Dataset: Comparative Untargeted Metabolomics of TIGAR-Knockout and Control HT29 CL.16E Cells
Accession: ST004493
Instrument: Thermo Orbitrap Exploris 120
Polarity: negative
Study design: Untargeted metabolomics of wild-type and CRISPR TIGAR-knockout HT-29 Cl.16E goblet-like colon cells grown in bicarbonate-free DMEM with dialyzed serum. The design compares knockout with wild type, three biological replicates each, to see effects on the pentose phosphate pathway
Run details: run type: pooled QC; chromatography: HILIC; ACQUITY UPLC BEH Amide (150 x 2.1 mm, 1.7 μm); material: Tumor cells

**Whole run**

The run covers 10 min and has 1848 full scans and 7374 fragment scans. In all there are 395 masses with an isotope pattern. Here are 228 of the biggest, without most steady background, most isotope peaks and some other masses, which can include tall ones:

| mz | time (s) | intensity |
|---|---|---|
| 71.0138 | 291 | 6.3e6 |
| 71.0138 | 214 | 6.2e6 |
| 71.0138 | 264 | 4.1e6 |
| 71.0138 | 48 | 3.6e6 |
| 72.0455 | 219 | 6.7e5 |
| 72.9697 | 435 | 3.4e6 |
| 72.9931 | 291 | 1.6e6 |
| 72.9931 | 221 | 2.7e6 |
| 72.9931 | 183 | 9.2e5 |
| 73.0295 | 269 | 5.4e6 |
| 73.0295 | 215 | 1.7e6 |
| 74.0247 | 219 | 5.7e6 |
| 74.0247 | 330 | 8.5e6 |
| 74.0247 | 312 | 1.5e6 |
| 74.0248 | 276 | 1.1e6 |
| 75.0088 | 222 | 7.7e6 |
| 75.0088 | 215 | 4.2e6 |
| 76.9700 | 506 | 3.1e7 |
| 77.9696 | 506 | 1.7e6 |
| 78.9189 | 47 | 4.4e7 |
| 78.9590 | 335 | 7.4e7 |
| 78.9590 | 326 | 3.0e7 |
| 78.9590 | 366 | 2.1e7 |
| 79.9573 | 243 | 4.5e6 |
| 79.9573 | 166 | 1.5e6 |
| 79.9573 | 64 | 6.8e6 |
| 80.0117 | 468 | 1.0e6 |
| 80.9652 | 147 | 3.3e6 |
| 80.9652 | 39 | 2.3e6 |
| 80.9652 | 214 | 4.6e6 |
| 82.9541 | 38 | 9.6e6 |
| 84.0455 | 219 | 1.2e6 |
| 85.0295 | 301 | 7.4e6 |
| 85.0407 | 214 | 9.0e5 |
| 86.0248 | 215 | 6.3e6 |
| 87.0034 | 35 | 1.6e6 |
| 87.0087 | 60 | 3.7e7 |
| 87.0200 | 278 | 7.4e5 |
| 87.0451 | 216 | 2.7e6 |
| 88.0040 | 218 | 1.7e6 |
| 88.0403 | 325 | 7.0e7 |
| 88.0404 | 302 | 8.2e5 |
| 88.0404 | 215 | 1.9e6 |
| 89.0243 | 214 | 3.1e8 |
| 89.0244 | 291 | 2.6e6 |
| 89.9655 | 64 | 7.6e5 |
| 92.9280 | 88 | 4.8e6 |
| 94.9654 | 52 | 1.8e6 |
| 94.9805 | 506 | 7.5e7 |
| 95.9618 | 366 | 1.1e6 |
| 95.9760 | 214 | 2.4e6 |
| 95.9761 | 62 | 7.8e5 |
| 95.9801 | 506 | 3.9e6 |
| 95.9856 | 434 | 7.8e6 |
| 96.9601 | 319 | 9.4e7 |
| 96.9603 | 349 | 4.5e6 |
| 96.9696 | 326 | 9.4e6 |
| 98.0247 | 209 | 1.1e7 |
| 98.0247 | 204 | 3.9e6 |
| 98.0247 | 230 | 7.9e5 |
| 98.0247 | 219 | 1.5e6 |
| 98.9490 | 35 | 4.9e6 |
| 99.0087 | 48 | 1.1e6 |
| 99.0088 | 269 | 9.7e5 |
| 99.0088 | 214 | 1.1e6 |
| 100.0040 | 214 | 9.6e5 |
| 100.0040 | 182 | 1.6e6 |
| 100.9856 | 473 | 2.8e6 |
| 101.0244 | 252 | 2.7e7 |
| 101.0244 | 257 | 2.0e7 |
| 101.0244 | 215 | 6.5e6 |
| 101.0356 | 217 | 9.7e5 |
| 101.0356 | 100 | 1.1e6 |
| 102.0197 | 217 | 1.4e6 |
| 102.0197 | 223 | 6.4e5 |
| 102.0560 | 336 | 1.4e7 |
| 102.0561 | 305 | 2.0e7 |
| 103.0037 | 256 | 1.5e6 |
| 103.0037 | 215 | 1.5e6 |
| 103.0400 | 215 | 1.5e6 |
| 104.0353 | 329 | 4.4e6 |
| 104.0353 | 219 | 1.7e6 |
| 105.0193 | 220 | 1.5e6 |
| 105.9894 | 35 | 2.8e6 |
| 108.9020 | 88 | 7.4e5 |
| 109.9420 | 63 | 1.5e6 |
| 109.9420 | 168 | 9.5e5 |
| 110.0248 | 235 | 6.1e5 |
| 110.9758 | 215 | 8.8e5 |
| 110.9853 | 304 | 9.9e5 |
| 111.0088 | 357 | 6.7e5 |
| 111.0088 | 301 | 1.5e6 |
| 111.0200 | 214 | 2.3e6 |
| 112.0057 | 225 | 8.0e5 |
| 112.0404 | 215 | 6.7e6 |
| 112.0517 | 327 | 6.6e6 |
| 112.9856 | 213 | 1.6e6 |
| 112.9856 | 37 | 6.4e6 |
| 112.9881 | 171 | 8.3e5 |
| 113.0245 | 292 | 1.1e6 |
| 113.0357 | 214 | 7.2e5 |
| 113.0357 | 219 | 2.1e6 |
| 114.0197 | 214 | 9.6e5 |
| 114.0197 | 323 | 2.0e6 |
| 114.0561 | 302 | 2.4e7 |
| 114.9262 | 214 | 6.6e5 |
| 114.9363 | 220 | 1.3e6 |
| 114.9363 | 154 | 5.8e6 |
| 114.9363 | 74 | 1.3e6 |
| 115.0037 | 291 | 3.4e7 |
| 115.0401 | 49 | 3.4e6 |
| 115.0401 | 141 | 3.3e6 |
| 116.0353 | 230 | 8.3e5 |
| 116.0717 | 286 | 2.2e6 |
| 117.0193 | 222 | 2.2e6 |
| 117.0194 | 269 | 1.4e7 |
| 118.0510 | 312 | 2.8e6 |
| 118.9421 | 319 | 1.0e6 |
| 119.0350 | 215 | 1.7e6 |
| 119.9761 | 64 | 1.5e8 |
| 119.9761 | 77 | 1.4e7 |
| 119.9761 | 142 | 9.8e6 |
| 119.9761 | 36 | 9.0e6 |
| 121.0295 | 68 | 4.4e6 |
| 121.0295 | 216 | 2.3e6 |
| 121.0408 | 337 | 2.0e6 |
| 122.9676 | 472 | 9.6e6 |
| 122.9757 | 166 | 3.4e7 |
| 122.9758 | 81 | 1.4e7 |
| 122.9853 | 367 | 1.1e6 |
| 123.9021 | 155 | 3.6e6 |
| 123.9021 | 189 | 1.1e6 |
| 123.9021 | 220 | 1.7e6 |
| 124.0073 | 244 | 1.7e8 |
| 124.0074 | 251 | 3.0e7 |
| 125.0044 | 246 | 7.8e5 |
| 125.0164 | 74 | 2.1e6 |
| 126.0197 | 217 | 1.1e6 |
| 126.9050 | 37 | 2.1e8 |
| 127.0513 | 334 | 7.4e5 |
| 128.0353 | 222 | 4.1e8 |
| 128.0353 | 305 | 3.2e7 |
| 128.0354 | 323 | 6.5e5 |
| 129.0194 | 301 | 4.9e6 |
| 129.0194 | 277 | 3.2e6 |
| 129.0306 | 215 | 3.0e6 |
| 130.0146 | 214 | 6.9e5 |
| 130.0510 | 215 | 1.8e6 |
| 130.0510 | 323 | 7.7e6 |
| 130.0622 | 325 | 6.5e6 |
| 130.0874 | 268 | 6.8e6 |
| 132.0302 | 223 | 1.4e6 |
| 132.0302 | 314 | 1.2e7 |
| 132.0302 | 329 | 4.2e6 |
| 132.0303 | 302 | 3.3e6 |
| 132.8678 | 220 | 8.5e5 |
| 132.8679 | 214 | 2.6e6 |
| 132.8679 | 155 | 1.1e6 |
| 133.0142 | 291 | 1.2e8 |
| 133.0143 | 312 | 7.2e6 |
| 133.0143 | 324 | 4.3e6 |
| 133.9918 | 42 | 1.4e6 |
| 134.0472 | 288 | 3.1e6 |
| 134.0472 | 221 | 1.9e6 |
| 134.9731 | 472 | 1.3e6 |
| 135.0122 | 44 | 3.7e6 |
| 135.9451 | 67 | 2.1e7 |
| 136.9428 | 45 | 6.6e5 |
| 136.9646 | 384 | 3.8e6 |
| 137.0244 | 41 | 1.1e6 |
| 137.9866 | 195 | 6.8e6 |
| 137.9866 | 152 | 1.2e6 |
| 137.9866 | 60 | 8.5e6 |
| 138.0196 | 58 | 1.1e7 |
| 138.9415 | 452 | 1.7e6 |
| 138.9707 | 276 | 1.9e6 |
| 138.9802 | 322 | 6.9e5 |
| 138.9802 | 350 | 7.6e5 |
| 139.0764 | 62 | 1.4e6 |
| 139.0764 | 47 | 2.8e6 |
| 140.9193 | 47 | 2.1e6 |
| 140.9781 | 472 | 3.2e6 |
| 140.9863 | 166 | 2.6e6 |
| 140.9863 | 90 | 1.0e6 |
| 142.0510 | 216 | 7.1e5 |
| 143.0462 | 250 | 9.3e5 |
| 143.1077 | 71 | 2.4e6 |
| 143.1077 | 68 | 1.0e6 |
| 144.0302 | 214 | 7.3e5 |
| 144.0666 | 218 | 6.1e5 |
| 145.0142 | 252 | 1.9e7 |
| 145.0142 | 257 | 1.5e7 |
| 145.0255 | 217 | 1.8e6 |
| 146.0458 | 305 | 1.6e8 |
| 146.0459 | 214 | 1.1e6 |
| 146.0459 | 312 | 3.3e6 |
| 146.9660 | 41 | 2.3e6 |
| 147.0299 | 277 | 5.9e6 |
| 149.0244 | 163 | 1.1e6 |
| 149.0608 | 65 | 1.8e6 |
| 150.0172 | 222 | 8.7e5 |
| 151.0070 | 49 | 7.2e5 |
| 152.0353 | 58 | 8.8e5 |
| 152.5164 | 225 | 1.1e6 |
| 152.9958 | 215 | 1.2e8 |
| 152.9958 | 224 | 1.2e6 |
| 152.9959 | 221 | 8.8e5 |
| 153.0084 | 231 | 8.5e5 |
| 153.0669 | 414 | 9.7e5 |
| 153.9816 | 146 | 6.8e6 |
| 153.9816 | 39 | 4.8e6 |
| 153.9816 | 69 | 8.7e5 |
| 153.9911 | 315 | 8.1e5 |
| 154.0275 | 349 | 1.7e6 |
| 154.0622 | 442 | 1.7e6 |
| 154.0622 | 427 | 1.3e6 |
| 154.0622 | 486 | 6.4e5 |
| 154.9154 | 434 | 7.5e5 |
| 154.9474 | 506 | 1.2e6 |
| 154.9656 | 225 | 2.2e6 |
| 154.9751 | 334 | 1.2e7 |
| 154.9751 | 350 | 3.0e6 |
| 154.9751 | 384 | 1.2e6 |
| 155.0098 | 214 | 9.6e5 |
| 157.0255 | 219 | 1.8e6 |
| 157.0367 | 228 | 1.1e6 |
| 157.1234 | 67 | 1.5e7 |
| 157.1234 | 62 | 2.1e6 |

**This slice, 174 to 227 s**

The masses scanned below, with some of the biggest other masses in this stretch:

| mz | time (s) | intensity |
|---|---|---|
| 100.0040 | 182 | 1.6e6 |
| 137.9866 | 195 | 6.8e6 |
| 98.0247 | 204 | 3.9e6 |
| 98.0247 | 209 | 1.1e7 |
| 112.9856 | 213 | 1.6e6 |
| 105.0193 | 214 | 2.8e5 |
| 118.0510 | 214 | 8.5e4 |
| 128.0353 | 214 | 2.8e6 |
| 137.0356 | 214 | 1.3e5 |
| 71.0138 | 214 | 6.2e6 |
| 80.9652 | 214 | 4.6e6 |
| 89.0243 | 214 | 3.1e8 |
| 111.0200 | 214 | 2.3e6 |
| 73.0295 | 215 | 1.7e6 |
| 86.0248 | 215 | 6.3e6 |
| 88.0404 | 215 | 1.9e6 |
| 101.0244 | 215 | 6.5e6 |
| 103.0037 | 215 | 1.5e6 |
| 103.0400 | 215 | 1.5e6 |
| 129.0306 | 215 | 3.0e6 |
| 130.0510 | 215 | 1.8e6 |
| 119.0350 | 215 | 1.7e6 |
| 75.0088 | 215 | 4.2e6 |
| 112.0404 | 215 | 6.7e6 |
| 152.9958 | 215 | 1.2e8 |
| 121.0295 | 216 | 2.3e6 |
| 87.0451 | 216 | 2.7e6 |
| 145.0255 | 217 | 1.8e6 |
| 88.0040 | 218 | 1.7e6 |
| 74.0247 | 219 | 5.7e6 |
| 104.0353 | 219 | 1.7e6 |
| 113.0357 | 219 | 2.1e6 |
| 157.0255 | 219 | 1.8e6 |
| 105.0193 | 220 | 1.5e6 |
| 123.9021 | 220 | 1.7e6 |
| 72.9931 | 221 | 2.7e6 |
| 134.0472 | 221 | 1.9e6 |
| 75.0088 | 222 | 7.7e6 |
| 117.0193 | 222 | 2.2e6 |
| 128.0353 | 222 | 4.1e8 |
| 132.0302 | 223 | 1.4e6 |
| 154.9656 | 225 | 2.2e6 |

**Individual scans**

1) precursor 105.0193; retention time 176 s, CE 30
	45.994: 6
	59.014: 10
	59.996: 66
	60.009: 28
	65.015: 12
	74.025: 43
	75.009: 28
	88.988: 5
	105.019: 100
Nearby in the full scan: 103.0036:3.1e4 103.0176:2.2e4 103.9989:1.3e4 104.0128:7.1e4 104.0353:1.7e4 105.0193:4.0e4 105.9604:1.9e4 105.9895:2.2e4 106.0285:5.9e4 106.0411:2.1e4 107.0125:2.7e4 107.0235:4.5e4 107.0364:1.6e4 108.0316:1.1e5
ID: The ion is C3H5O4-.

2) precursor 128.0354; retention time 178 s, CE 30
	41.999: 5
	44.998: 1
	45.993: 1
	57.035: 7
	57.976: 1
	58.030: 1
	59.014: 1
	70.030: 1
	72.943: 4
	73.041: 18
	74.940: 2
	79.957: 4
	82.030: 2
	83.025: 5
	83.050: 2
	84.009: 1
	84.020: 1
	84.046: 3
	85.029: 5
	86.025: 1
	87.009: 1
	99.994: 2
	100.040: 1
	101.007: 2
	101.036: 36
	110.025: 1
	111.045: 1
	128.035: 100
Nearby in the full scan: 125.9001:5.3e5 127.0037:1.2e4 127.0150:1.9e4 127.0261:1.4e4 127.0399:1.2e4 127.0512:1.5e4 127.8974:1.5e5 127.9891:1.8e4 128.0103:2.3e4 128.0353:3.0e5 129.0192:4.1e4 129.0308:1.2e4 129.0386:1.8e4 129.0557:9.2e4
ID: The ion is C5H6NO3-.

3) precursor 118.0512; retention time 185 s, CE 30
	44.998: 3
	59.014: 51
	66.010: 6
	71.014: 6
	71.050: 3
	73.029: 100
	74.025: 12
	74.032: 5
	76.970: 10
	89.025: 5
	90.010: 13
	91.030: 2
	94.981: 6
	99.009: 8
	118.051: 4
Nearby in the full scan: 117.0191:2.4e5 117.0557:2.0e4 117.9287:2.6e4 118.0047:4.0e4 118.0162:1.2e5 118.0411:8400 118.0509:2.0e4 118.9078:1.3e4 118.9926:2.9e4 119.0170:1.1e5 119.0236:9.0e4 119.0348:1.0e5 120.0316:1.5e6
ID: The ion is C4H8NO3-.
Peak assignments:
  59.014 C2H3O2- (loss of C2H5NO)
  71.014 C3H3O2- (loss of CH5NO)
  73.029 C3H5O2- (loss of CH3NO)
  74.025 C2H4NO2- (loss of C2H4O)
  89.025 C3H5O3- (loss of CH3N)
  118.051 C4H8NO3- precursor

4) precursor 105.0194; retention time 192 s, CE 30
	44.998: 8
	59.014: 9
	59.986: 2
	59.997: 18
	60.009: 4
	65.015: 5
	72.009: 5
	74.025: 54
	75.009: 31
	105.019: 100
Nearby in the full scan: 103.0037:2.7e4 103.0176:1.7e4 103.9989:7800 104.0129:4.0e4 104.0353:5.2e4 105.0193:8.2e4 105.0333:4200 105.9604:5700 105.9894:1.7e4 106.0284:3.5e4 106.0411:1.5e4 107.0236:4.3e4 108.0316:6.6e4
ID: The ion is C3H5O4-.

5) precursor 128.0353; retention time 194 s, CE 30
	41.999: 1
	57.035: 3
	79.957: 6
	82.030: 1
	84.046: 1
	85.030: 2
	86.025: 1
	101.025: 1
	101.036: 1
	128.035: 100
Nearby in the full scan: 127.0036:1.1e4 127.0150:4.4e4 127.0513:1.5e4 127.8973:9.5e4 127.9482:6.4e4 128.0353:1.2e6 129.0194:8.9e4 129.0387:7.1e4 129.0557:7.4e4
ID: The ion is C5H6NO3-. This scan alone may not settle the call.
Peak assignments:
  41.999 CNO- (loss of C4H6O2)
  57.035 C3H5O- (loss of C2HNO2)
  82.030 C4H4NO- (loss of CH2O2)
  84.046 C4H6NO- (loss of CO2)
  85.030 C4H5O2- (loss of HNCO)
  86.025 C3H4NO2- (loss of C2H2O)
  101.025 C4H5O3- (loss of HCN)
  128.035 C5H6NO3- precursor

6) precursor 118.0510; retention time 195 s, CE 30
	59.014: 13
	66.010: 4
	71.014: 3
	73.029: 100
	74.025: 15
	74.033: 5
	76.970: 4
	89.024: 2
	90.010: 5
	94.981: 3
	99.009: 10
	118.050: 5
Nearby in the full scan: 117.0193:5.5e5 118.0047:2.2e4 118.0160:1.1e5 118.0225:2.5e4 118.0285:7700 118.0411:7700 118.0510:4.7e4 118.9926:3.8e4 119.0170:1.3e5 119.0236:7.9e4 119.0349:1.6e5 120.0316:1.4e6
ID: The ion is C4H8NO3-.
Peak assignments:
  59.014 C2H3O2- (loss of C2H5NO)
  73.029 C3H5O2- (loss of CH3NO)
  74.025 C2H4NO2- (loss of C2H4O)
  118.050 C4H8NO3- precursor

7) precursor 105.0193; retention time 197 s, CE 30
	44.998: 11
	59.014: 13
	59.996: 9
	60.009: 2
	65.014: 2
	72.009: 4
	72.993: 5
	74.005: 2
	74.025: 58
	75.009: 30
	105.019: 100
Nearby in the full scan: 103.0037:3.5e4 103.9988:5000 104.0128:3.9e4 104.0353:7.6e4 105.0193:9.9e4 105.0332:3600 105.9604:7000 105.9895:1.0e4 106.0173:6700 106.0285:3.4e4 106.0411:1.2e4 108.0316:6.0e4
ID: The ion is C3H5O4-.

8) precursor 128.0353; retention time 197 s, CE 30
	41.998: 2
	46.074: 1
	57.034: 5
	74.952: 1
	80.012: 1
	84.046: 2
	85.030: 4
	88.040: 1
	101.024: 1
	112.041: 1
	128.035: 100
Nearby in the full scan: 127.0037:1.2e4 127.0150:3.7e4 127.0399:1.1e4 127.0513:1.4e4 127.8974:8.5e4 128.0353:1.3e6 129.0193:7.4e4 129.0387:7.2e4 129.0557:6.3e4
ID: The ion is C5H6NO3-.
Peak assignments:
  41.998 CNO- (loss of C4H6O2)
  57.034 C3H5O- (loss of C2HNO2)
  84.046 C4H6NO- (loss of CO2)
  85.030 C4H5O2- (loss of HNCO)
  101.024 C4H5O3- (loss of HCN)
  128.035 C5H6NO3- precursor

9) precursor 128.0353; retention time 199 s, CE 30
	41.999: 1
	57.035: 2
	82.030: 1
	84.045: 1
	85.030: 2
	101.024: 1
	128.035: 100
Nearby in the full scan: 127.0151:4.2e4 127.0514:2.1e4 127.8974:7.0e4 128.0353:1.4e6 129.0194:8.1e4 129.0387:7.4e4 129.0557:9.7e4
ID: The ion is C5H6NO3-.
Peak assignments:
  41.999 CNO- (loss of C4H6O2)
  57.035 C3H5O- (loss of C2HNO2)
  82.030 C4H4NO- (loss of CH2O2)
  84.045 C4H6NO- (loss of CO2)
  85.030 C4H5O2- (loss of HNCO)
  101.024 C4H5O3- (loss of HCN)
  128.035 C5H6NO3- precursor

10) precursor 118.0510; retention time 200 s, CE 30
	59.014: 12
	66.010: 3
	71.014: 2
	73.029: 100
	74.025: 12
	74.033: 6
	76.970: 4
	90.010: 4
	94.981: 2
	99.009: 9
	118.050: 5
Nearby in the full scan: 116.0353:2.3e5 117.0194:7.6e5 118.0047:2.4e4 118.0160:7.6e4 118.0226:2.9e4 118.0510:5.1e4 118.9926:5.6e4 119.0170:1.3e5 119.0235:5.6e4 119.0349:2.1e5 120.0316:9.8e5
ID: The ion is C4H8NO3-.
Peak assignments:
  59.014 C2H3O2- (loss of C2H5NO)
  73.029 C3H5O2- (loss of CH3NO)
  74.025 C2H4NO2- (loss of C2H4O)
  118.050 C4H8NO3- precursor

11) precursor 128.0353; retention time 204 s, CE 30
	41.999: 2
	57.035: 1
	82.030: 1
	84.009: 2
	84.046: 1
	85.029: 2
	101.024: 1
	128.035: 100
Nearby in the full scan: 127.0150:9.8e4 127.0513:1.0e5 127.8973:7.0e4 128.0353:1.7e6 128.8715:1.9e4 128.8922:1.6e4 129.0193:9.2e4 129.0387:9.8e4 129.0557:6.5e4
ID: The ion is C5H6NO3-.
Peak assignments:
  41.999 CNO- (loss of C4H6O2)
  57.035 C3H5O- (loss of C2HNO2)
  82.030 C4H4NO- (loss of CH2O2)
  84.009 C3H2NO2- (loss of C2H4O)
  84.046 C4H6NO- (loss of CO2)
  85.029 C4H5O2- (loss of HNCO)
  101.024 C4H5O3- (loss of HCN)
  128.035 C5H6NO3- precursor

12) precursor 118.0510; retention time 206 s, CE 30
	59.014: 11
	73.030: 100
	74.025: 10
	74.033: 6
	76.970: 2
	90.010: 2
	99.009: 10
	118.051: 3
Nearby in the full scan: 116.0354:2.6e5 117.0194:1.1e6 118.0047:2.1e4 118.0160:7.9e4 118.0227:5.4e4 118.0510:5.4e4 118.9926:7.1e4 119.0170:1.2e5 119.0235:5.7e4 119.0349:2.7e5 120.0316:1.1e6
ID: The ion is C4H8NO3-.
Peak assignments:
  59.014 C2H3O2- (loss of C2H5NO)
  73.030 C3H5O2- (loss of CH3NO)
  74.025 C2H4NO2- (loss of C2H4O)
  118.051 C4H8NO3- precursor

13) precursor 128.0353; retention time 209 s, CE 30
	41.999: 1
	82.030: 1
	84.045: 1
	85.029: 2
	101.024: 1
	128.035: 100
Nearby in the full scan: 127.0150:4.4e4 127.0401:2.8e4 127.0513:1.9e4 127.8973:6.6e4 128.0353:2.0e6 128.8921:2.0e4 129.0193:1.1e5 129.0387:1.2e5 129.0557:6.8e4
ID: The ion is C5H6NO3-.
Peak assignments:
  41.999 CNO- (loss of C4H6O2)
  82.030 C4H4NO- (loss of CH2O2)
  84.045 C4H6NO- (loss of CO2)
  85.029 C4H5O2- (loss of HNCO)
  101.024 C4H5O3- (loss of HCN)
  128.035 C5H6NO3- precursor

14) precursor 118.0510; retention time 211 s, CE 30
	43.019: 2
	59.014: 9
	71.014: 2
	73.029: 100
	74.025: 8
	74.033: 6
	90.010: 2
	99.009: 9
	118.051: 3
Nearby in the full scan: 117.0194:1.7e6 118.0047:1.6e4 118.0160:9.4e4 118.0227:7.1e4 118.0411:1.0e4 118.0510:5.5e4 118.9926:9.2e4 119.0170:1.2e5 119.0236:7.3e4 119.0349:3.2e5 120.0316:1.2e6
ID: The ion is C4H8NO3-.
Peak assignments:
  59.014 C2H3O2- (loss of C2H5NO)
  73.029 C3H5O2- (loss of CH3NO)
  74.025 C2H4NO2- (loss of C2H4O)
  118.051 C4H8NO3- precursor

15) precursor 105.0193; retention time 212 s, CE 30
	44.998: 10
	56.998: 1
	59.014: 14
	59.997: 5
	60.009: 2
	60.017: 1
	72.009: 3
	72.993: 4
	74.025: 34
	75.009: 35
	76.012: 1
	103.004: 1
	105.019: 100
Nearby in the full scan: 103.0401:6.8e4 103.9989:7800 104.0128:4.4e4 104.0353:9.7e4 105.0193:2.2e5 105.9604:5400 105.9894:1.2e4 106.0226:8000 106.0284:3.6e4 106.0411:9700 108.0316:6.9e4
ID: The ion is C3H5O4-. Likely class: Organooxygen compounds.
Peak assignments:
  44.998 CHO2- (loss of C2H4O2)
  59.014 C2H3O2- (loss of CH2O2)
  72.993 C2HO3- (loss of CH4O)
  75.009 C2H3O3- (loss of CH2O)
  105.019 C3H5O4- precursor

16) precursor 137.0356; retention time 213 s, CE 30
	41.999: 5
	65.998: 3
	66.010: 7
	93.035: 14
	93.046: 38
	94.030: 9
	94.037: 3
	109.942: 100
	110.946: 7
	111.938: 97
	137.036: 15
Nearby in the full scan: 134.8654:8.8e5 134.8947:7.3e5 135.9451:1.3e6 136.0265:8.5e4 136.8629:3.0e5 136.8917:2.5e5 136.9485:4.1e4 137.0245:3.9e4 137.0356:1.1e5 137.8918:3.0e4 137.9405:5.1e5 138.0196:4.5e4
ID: Ion formula probably C6H5N2O2-. The spectrum may be mixed.

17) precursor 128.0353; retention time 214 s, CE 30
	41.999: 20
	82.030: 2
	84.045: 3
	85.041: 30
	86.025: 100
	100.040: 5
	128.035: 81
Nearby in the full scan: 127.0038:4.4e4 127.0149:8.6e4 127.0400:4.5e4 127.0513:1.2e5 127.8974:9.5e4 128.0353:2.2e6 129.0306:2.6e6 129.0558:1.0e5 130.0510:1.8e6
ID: The ion is C5H6NO3-. Likely class: Carboxylic acids and derivatives.
Peak assignments:
  41.999 CNO- (loss of C4H6O2)
  86.025 C3H4NO2- (loss of C2H2O)
  100.040 C4H6NO2- (loss of CO)
  128.035 C5H6NO3- precursor

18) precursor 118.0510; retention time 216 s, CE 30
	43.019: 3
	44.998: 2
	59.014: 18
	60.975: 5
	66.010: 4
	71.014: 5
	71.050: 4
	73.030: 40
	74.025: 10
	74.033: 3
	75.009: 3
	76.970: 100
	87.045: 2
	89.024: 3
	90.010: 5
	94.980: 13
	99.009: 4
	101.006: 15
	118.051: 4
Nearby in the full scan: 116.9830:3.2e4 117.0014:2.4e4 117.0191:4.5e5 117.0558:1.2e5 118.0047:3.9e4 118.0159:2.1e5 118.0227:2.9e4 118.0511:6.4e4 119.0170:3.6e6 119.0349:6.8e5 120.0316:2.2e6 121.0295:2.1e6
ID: Ion formula probably C4H8NO3-. Some main peaks are unassigned, so the spectrum may be mixed. The spectrum may be mixed.

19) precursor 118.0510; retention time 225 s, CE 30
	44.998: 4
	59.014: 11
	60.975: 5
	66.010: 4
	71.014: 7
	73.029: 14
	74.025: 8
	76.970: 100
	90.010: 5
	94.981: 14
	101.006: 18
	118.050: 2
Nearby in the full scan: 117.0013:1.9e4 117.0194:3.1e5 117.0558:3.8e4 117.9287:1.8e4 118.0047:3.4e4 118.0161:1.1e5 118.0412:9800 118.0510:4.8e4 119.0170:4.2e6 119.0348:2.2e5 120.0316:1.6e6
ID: Ion formula probably C4H8NO3-. Some main peaks are unassigned, so the spectrum may be mixed. The spectrum may be mixed.

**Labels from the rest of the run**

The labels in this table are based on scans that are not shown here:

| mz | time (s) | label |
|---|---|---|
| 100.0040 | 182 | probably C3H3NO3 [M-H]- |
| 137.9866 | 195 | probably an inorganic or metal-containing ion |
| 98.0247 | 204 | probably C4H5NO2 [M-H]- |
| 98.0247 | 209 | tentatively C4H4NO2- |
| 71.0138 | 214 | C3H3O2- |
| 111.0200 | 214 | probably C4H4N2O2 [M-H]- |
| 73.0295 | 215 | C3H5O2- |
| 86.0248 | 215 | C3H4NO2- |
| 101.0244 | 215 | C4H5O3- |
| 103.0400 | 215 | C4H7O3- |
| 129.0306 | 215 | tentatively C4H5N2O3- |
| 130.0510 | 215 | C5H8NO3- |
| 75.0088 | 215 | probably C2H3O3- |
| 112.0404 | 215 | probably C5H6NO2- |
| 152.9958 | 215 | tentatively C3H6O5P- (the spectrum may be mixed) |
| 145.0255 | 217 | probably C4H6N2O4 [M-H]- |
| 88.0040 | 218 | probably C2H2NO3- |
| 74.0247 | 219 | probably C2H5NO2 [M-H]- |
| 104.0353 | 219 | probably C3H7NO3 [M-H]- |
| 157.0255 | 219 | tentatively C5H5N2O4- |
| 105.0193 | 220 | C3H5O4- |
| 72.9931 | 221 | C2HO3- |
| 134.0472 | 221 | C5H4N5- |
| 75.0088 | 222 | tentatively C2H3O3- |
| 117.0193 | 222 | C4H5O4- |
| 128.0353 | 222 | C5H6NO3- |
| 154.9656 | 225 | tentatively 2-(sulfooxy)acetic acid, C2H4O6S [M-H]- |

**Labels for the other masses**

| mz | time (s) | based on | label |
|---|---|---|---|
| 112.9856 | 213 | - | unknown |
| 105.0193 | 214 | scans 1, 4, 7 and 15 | probably C3H5O4- |
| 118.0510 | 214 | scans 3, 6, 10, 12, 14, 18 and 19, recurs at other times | C4H8NO3- (perhaps background, or a peak's tail) |
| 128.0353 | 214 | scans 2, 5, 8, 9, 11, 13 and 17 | probably C5H6NO3- |
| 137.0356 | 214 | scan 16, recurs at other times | tentatively C6H5N2O2- (the spectrum may be mixed) (perhaps background, or a peak's tail) |
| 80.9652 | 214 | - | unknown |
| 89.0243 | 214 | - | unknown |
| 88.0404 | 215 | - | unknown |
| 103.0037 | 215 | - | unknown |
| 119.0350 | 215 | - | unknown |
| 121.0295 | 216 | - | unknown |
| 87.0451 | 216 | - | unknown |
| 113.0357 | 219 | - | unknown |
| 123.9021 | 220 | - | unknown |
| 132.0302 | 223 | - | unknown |